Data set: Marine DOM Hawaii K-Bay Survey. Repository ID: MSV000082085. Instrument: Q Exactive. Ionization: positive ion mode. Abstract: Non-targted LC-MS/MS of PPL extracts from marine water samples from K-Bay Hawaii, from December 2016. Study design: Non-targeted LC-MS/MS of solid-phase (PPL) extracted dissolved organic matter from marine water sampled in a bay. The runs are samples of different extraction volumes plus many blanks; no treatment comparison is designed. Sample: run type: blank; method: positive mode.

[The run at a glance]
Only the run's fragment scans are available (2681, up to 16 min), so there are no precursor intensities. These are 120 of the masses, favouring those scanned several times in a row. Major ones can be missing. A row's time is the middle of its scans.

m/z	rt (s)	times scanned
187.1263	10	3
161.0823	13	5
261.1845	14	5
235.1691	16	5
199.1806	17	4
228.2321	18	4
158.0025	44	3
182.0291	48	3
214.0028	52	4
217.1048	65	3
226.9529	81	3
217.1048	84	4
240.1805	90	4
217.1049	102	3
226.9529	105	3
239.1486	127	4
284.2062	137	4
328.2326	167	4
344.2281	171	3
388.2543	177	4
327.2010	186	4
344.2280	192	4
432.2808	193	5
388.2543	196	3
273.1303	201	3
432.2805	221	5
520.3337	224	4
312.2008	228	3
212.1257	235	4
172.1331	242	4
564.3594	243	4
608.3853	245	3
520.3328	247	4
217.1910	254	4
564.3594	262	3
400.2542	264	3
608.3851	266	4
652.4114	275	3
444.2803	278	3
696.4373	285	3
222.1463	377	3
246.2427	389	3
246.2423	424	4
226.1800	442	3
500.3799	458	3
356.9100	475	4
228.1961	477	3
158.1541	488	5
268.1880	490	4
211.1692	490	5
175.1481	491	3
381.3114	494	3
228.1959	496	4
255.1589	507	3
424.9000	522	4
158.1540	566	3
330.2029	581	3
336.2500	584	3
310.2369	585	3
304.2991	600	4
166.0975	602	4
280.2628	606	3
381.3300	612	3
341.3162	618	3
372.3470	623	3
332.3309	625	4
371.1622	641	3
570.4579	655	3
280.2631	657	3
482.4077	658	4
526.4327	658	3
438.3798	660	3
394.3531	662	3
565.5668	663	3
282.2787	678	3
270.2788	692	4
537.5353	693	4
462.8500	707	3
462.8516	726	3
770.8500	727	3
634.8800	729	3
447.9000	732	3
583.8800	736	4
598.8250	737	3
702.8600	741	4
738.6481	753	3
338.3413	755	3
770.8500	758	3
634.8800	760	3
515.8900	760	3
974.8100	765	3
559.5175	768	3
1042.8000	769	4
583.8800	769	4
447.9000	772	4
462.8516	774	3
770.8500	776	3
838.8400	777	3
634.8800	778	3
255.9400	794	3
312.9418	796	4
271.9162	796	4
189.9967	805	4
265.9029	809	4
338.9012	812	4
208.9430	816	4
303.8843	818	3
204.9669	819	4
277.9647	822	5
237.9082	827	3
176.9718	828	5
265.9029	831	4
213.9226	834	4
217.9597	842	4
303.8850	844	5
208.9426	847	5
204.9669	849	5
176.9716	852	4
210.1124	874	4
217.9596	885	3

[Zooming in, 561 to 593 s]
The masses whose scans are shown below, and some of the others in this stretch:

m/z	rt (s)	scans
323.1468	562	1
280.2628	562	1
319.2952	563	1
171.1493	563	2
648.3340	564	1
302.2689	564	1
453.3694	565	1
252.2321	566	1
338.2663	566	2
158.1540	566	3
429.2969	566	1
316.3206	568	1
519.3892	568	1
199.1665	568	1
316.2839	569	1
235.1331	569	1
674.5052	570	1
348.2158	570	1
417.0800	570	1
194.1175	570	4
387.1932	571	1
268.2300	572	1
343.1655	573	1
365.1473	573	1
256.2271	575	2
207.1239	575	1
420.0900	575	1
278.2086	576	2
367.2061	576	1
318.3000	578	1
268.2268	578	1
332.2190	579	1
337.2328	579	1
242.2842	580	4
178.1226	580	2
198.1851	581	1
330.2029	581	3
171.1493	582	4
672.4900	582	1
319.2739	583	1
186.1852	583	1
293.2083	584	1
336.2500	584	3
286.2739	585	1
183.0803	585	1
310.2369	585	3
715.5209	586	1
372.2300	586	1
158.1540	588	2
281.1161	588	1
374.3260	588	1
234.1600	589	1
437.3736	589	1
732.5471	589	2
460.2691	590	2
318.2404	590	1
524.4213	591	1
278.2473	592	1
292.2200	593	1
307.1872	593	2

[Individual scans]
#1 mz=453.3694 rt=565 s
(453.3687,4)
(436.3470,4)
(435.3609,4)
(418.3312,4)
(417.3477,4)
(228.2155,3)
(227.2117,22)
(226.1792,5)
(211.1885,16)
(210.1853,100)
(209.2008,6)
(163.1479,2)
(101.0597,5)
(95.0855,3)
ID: Tentative composition C26H49N2O4+.
Peak assignments:
- 101.0597 = C5H9O2+
- 209.2008 = C13H25N2+
- 210.1853 = C13H24NO+
- 227.2117 = C13H27N2O+
- 418.3312 = C26H44NO3+ loss of H2O + NH3
- 453.3687 = precursor

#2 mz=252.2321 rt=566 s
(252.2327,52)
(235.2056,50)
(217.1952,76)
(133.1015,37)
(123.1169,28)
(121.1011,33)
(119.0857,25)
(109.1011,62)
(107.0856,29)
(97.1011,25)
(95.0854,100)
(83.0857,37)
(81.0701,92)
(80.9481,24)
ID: Ion formula C16H30NO+; adduct and structure open.
Peak assignments:
- 81.0701 = C6H9+
- 83.0857 = C6H11+
- 95.0854 = C7H11+
- 97.1011 = C7H13+
- 107.0856 = C8H11+
- 109.1011 = C8H13+
- 119.0857 = C9H11+
- 121.1011 = C9H13+
- 123.1169 = C9H15+
- 133.1015 = C10H13+
- 217.1952 = C16H25+ loss of H2O + NH3
- 235.2056 = C16H27O+ loss of NH3
- 252.2327 = precursor

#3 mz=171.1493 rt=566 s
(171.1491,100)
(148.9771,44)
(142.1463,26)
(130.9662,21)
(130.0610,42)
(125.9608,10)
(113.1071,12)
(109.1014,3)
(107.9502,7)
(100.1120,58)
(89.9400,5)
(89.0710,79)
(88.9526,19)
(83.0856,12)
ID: Ion C9H19N2O+, likely [M+H]+ of C9H18N2O; structure open.
Structure candidates for C9H18N2O [M+H]+, most likely first:
- 2-amino-N-cyclohexylpropanamide, CC(N)C(=O)NC1CCCCC1 20%
- 1-Cyclohexyl-3-ethylurea, CCNC(=O)NC1CCCCC1 8%
- other 72%
Peak assignments:
- 83.0856 = C6H11+ loss of C3H8N2O
- 89.0710 = C3H9N2O+ loss of C6H10
- 100.1120 = C6H14N+ loss of C3H5NO
- 113.1071 = C6H13N2+ loss of C3H6O
- 171.1491 = precursor

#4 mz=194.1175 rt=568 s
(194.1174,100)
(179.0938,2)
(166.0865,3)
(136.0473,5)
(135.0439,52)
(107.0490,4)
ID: Ion formula C11H16NO2+; adduct and structure open.
Peak assignments:
- 107.0490 = C7H7O+ loss of C4H9NO
- 135.0439 = C8H7O2+ loss of C3H9N
- 166.0865 = C9H12NO2+ loss of C2H4
- 194.1174 = precursor

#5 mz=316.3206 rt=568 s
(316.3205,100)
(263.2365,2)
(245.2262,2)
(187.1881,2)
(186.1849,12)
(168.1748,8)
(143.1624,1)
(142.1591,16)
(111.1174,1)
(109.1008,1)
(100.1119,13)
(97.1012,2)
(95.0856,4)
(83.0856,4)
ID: Ion C19H42NO2+, likely [M+H]+ of C19H41NO2; structure open.
Structure candidates for C19H41NO2 [M+H]+, most likely first:
- 1-(dibutylamino)-3-octoxypropan-2-ol, CCCCCCCCOCC(O)CN(CCCC)CCCC 41%
- other 59%
Peak assignments:
- 83.0856 = C6H11+
- 95.0856 = C7H11+
- 97.1012 = C7H13+
- 100.1119 = C6H14N+
- 109.1008 = C8H13+
- 111.1174 = C8H15+
- 142.1591 = C9H20N+
- 168.1748 = C11H22N+
- 186.1849 = C11H24NO+
- 316.3205 = precursor

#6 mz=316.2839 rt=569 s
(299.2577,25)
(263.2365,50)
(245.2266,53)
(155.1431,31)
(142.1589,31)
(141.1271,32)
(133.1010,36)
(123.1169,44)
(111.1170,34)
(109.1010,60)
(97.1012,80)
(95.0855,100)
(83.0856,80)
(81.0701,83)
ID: Ion formula C18H38NO3+; adduct and structure open.
Peak assignments:
- 81.0701 = C6H9+
- 83.0856 = C6H11+
- 95.0855 = C7H11+
- 97.1012 = C7H13+
- 109.1010 = C8H13+
- 111.1170 = C8H15+
- 123.1169 = C9H15+
- 133.1010 = C10H13+
- 141.1271 = C9H17O+
- 155.1431 = C10H19O+
- 245.2266 = C18H29+
- 263.2365 = C18H31O+ loss of 2 H2O + NH3
- 299.2577 = C18H35O3+ loss of NH3

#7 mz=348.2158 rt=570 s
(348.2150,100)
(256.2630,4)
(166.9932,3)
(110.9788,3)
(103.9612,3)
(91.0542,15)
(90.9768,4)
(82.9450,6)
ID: Tentative composition C20H30NO4+. A better scan would help confirm this.

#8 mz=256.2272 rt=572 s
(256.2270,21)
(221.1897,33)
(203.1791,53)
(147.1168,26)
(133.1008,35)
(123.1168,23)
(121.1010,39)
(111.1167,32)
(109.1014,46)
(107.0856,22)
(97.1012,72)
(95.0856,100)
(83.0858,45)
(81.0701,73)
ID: Ion formula C15H30NO2+; adduct and structure open.
Peak assignments:
- 81.0701 = C6H9+
- 83.0858 = C6H11+
- 95.0856 = C7H11+
- 97.1012 = C7H13+
- 107.0856 = C8H11+
- 109.1014 = C8H13+
- 111.1167 = C8H15+
- 121.1010 = C9H13+
- 123.1168 = C9H15+
- 133.1008 = C10H13+
- 203.1791 = C15H23+ loss of 2 H2O + NH3
- 221.1897 = C15H25O+ loss of H2O + NH3
- 256.2270 = precursor

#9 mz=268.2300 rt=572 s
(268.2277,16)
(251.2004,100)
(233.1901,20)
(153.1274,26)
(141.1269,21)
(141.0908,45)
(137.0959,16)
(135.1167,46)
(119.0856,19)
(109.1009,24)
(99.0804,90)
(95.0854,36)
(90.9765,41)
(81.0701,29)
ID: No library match. Formula: undetermined.

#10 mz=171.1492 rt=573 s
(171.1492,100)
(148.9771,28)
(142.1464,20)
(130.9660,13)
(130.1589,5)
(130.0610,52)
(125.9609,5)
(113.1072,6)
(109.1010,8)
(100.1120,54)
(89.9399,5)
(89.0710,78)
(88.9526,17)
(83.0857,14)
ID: Ion C9H19N2O+, likely [M+H]+ of C9H18N2O; structure open.
Structure candidates for C9H18N2O [M+H]+, most likely first:
- 2-amino-N-cyclohexylpropanamide, CC(N)C(=O)NC1CCCCC1 19%
- 1-Cyclohexyl-3-ethylurea, CCNC(=O)NC1CCCCC1 8%
- other 73%
Peak assignments:
- 83.0857 = C6H11+ loss of C3H8N2O
- 89.0710 = C3H9N2O+ loss of C6H10
- 100.1120 = C6H14N+ loss of C3H5NO
- 109.1010 = C8H13+ loss of CH6N2O
- 113.1072 = C6H13N2+ loss of C3H6O
- 171.1492 = precursor

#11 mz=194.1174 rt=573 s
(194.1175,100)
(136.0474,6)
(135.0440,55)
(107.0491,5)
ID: Ion formula C11H16NO2+; adduct and structure open.
Peak assignments:
- 107.0491 = C7H7O+ loss of C4H9NO
- 135.0440 = C8H7O2+ loss of C3H9N
- 194.1175 = precursor

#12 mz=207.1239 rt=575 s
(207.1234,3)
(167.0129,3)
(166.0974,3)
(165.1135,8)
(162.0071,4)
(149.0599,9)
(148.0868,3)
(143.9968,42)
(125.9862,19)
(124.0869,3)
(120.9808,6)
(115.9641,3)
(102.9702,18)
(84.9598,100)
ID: Tentative composition C10H15N4O+. The call may need more than this one scan. Much of the strong signal is not assigned to this ion.

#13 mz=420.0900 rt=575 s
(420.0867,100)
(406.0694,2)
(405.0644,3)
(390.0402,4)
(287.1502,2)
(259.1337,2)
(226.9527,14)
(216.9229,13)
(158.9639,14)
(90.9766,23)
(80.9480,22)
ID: Reads as inorganic or metal-containing ion.

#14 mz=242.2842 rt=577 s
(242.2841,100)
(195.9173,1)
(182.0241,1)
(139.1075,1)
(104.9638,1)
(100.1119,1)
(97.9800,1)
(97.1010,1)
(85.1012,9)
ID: Ion formula C16H36N+; adduct and structure open. Likely class: Organonitrogen compounds.
Peak assignments:
- 85.1012 = C6H13+
- 97.1010 = C7H13+
- 100.1119 = C6H14N+
- 242.2841 = precursor

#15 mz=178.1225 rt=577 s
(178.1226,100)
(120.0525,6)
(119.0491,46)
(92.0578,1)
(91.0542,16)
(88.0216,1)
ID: Ion formula C11H16NO+; adduct and structure open.
Peak assignments:
- 91.0542 = C7H7+ loss of C4H9NO
- 119.0491 = C8H7O+ loss of C3H9N
- 178.1226 = precursor

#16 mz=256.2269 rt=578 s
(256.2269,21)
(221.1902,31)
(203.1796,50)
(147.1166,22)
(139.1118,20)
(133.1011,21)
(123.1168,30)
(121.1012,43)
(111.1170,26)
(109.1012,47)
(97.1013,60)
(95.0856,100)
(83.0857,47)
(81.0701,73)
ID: Ion formula C15H30NO2+; adduct and structure open.
Peak assignments:
- 81.0701 = C6H9+
- 83.0857 = C6H11+
- 95.0856 = C7H11+
- 97.1013 = C7H13+
- 109.1012 = C8H13+
- 111.1170 = C8H15+
- 121.1012 = C9H13+
- 123.1168 = C9H15+
- 133.1011 = C10H13+
- 139.1118 = C9H15O+
- 203.1796 = C15H23+ loss of 2 H2O + NH3
- 221.1902 = C15H25O+ loss of H2O + NH3
- 256.2269 = precursor

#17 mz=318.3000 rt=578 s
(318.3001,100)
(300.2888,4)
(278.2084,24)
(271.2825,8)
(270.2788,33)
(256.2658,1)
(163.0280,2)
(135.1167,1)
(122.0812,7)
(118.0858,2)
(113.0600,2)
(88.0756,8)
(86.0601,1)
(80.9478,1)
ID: Ion formula C18H40NO3+; adduct and structure open.
Structure candidates for C18H39NO3 [M+H]+, most likely first:
- N,N-bis(2-hydroxyethyl)tetradecan-1-amine oxide, CCCCCCCCCCCCCC[N+]([O-])(CCO)CCO 27%
- other 73%
Peak assignments:
- 88.0756 = C4H10NO+
- 113.0600 = C6H9O2+
- 118.0858 = C5H12NO2+
- 122.0812 = C4H12NO3+
- 270.2788 = C17H36NO+ loss of CH4O2
- 300.2888 = C18H38NO2+ loss of H2O
- 318.3001 = precursor

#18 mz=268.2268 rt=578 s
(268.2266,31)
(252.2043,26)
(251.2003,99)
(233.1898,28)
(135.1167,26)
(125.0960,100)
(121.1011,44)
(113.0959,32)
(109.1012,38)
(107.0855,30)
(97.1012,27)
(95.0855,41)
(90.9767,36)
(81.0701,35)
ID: Ion formula C16H30NO2+; adduct and structure open.
Peak assignments:
- 81.0701 = C6H9+
- 95.0855 = C7H11+
- 97.1012 = C7H13+
- 107.0855 = C8H11+
- 109.1012 = C8H13+
- 113.0959 = C7H13O+
- 121.1011 = C9H13+
- 125.0960 = C8H13O+
- 135.1167 = C10H15+
- 233.1898 = C16H25O+ loss of H2O + NH3
- 251.2003 = C16H27O2+ loss of NH3
- 268.2266 = precursor

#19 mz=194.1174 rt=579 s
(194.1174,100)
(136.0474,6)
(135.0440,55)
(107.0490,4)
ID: Ion formula C11H16NO2+; adduct and structure open.
Peak assignments:
- 107.0490 = C7H7O+ loss of C4H9NO
- 135.0440 = C8H7O2+ loss of C3H9N
- 194.1174 = precursor

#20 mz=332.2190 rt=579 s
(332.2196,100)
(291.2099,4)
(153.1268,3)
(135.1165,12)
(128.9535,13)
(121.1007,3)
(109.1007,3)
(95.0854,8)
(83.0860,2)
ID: Tentative composition C18H31NNaO3+.
Structure candidates for C18H31NO3 [M+Na]+, most likely first:
- CCCCCCCC1=NOC(CCCCC2CCC(=O)O2)C1 46%
- other 54%
Peak assignments:
- 83.0860 = C6H11+
- 95.0854 = C7H11+
- 109.1007 = C8H13+
- 121.1007 = C9H13+
- 135.1165 = C10H15+
- 153.1268 = C10H17O+
- 332.2196 = precursor

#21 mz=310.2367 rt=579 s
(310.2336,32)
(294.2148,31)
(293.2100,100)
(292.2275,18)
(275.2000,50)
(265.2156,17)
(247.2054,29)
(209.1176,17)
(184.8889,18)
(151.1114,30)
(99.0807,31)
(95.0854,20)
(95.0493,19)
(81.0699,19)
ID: Ion formula C18H32NO3+; adduct and structure open.
Peak assignments:
- 81.0699 = C6H9+
- 95.0493 = C6H7O+
- 95.0854 = C7H11+
- 99.0807 = C6H11O+
- 151.1114 = C10H15O+
- 209.1176 = C12H17O3+
- 247.2054 = C17H27O+ loss of CH5NO2
- 265.2156 = C17H29O2+ loss of CH3NO
- 275.2000 = C18H27O2+ loss of H2O + NH3
- 292.2275 = C18H30NO2+ loss of H2O
- 293.2100 = C18H29O3+ loss of NH3

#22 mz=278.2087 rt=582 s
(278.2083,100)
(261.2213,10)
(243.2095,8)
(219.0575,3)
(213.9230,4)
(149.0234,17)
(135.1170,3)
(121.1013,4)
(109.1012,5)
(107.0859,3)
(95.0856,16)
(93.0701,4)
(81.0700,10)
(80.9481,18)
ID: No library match. Formula: undetermined. Low-mass fragments fit 109.1012 C8H13+, 95.0856 C7H11+, 81.0700 C6H9+.

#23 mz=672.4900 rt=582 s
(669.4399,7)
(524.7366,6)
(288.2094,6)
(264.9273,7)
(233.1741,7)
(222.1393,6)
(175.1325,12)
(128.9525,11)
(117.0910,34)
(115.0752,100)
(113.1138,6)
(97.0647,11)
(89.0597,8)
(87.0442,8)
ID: Ion C33H70NO12+, likely [M+NH4]+ of C33H66O12; structure open.
Structure candidates for C33H66O12 [M+NH4]+, most likely first:
- CC(O)COC(C)COC(C)COC(C)COC(C)COC(C)COC(C)COC(C)COC(C)COC(C)COCC1CO1 (in silico) 13%
- other 87%
Peak assignments:
- 87.0442 = C4H7O2+
- 89.0597 = C4H9O2+
- 97.0647 = C6H9O+
- 115.0752 = C6H11O2+
- 117.0910 = C6H13O2+
- 175.1325 = C9H19O3+
- 233.1741 = C12H25O4+

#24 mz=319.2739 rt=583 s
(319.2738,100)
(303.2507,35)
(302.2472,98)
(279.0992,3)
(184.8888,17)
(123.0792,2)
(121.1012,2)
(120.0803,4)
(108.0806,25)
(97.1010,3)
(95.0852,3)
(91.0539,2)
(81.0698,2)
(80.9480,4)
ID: Ion C20H35N2O+, likely [M+H]+ of C20H34N2O; structure open.
Peak assignments:
- 108.0806 = C7H10N+
- 302.2472 = C20H32NO+ loss of NH3
- 319.2738 = precursor

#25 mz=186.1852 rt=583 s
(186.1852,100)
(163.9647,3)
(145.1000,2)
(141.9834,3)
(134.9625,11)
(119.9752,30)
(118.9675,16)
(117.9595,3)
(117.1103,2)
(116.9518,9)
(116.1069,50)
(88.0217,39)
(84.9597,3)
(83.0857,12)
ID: Ion C11H24NO+, likely [M+H]+ of C11H23NO; structure open.

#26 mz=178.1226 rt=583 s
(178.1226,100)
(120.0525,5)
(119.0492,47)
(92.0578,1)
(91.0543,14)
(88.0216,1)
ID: Ion formula C11H16NO+; adduct and structure open.
Peak assignments:
- 91.0543 = C7H7+ loss of C4H9NO
- 119.0492 = C8H7O+ loss of C3H9N
- 178.1226 = precursor

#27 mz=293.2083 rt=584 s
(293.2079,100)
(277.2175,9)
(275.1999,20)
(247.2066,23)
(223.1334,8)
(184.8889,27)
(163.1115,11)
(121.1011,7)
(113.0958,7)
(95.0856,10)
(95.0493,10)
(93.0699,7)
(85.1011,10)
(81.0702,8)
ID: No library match. Formula: undetermined. Low-mass fragments fit 95.0856 C7H11+, 93.0699 C7H9+, 85.1011 C6H13+, 81.0702 C6H9+.

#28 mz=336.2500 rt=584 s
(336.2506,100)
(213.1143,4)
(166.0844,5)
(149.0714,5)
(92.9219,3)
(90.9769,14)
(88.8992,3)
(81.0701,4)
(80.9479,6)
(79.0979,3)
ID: Tentative composition C18H35NNaO3+.

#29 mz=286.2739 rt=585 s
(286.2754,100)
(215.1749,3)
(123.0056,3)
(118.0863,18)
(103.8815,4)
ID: Ion C17H36NO2+, likely [M+H]+ of C17H35NO2; structure open.
Structure candidates, most likely first:
- DDAIP, CCCCCCCCCCCCOC(=O)C(C)N(C)C as [M+H]+ 18%
- (2-dodecoxy-2-oxoethyl)-trimethylazanium, CCCCCCCCCCCCOC(=O)C[N+](C)(C)C as [M]+ 4%
- other 78%
Peak assignments:
- 118.0863 = C5H12NO2+
- 286.2754 = precursor

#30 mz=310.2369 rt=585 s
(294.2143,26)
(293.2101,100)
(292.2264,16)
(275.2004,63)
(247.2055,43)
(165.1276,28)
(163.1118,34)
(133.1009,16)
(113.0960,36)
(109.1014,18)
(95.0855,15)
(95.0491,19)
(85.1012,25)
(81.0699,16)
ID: Ion formula C18H32NO3+; adduct and structure open.
Peak assignments:
- 81.0699 = C6H9+
- 85.1012 = C6H13+
- 95.0491 = C6H7O+
- 95.0855 = C7H11+
- 109.1014 = C8H13+
- 113.0960 = C7H13O+
- 133.1009 = C10H13+
- 163.1118 = C11H15O+
- 165.1276 = C11H17O+
- 247.2055 = C17H27O+ loss of CH5NO2
- 275.2004 = C18H27O2+ loss of H2O + NH3
- 292.2264 = C18H30NO2+ loss of H2O
- 293.2101 = C18H29O3+ loss of NH3

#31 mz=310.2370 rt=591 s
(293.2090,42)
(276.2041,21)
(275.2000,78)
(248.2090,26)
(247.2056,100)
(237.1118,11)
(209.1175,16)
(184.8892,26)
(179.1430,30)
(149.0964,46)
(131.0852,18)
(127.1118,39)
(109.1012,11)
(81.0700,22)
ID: Ion formula C18H32NO3+; adduct and structure open.
Peak assignments:
- 81.0700 = C6H9+
- 109.1012 = C8H13+
- 127.1118 = C8H15O+
- 131.0852 = C10H11+
- 149.0964 = C10H13O+
- 179.1430 = C12H19O+
- 209.1175 = C12H17O3+
- 247.2056 = C17H27O+ loss of CH5NO2
- 275.2000 = C18H27O2+ loss of H2O + NH3

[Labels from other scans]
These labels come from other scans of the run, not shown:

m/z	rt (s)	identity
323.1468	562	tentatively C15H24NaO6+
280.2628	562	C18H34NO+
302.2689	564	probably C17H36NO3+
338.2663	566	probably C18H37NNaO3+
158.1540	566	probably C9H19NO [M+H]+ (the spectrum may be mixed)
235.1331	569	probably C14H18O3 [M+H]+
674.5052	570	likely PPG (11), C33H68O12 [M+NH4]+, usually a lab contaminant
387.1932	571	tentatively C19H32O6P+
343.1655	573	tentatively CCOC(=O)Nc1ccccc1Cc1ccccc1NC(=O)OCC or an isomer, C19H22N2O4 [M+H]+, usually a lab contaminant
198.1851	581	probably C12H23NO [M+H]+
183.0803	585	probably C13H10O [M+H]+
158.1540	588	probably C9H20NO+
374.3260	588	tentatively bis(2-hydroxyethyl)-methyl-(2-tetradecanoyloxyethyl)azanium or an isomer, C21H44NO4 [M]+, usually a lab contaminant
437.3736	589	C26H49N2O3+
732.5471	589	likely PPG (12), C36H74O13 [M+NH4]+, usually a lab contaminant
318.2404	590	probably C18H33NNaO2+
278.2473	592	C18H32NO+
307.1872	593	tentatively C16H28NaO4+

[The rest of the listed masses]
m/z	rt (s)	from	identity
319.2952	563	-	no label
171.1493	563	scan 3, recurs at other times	probably C9H18N2O [M+H]+ (perhaps background, or a peak's tail)
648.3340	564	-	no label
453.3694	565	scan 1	tentatively C26H49N2O4+
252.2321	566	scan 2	C16H30NO+
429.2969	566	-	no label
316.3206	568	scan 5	probably C19H41NO2 [M+H]+
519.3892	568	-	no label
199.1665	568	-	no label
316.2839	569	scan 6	C18H38NO3+
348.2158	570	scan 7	tentatively C20H30NO4+
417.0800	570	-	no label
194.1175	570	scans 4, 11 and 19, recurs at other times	C11H16NO2+ (perhaps background, or a peak's tail)
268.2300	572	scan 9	no label
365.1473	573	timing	probably [M+Na]+ of the molecule that gives 343.1655 (tentatively CCOC(=O)Nc1ccccc1Cc1ccccc1NC(=O)OCC or an isomer), usually a lab contaminant
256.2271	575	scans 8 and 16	C15H30NO2+
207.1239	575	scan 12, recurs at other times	tentatively C10H15N4O+ (the spectrum may be mixed) (perhaps background, or a peak's tail)
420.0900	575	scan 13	probably an inorganic or metal-containing ion
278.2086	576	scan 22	no label
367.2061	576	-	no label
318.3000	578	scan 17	C18H40NO3+
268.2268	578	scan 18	C16H30NO2+
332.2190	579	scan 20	tentatively C18H31NNaO3+
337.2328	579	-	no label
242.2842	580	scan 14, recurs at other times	C16H36N+ (perhaps background, or a peak's tail)
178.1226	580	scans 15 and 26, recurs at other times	C11H16NO+ (perhaps background, or a peak's tail)
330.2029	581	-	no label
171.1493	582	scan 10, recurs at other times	probably C9H18N2O [M+H]+ (perhaps background, or a peak's tail)
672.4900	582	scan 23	probably C33H66O12 [M+NH4]+
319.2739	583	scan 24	probably C20H34N2O [M+H]+
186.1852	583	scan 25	probably C11H23NO [M+H]+
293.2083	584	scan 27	no label
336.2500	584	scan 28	tentatively C18H35NNaO3+
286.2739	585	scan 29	probably C17H35NO2 [M+H]+
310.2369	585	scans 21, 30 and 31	C18H32NO3+
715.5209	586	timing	probably [M+H]+ of the molecule that gives 732.5471 (likely PPG (12)), usually a lab contaminant
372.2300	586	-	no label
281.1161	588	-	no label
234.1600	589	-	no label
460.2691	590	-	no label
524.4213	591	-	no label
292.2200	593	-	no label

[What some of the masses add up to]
- At 573 s, 2 masses probably come from one molecule, tentatively CCOC(=O)Nc1ccccc1Cc1ccccc1NC(=O)OCC or an isomer (C19H22N2O4), usually a lab contaminant: 343.1655 [M+H]+ and 365.1473 [M+Na]+.
- At 589 s, 2 masses probably come from one molecule, likely PPG (12) (C36H74O13), usually a lab contaminant: 732.5471 [M+NH4]+ and 715.5209 [M+H]+.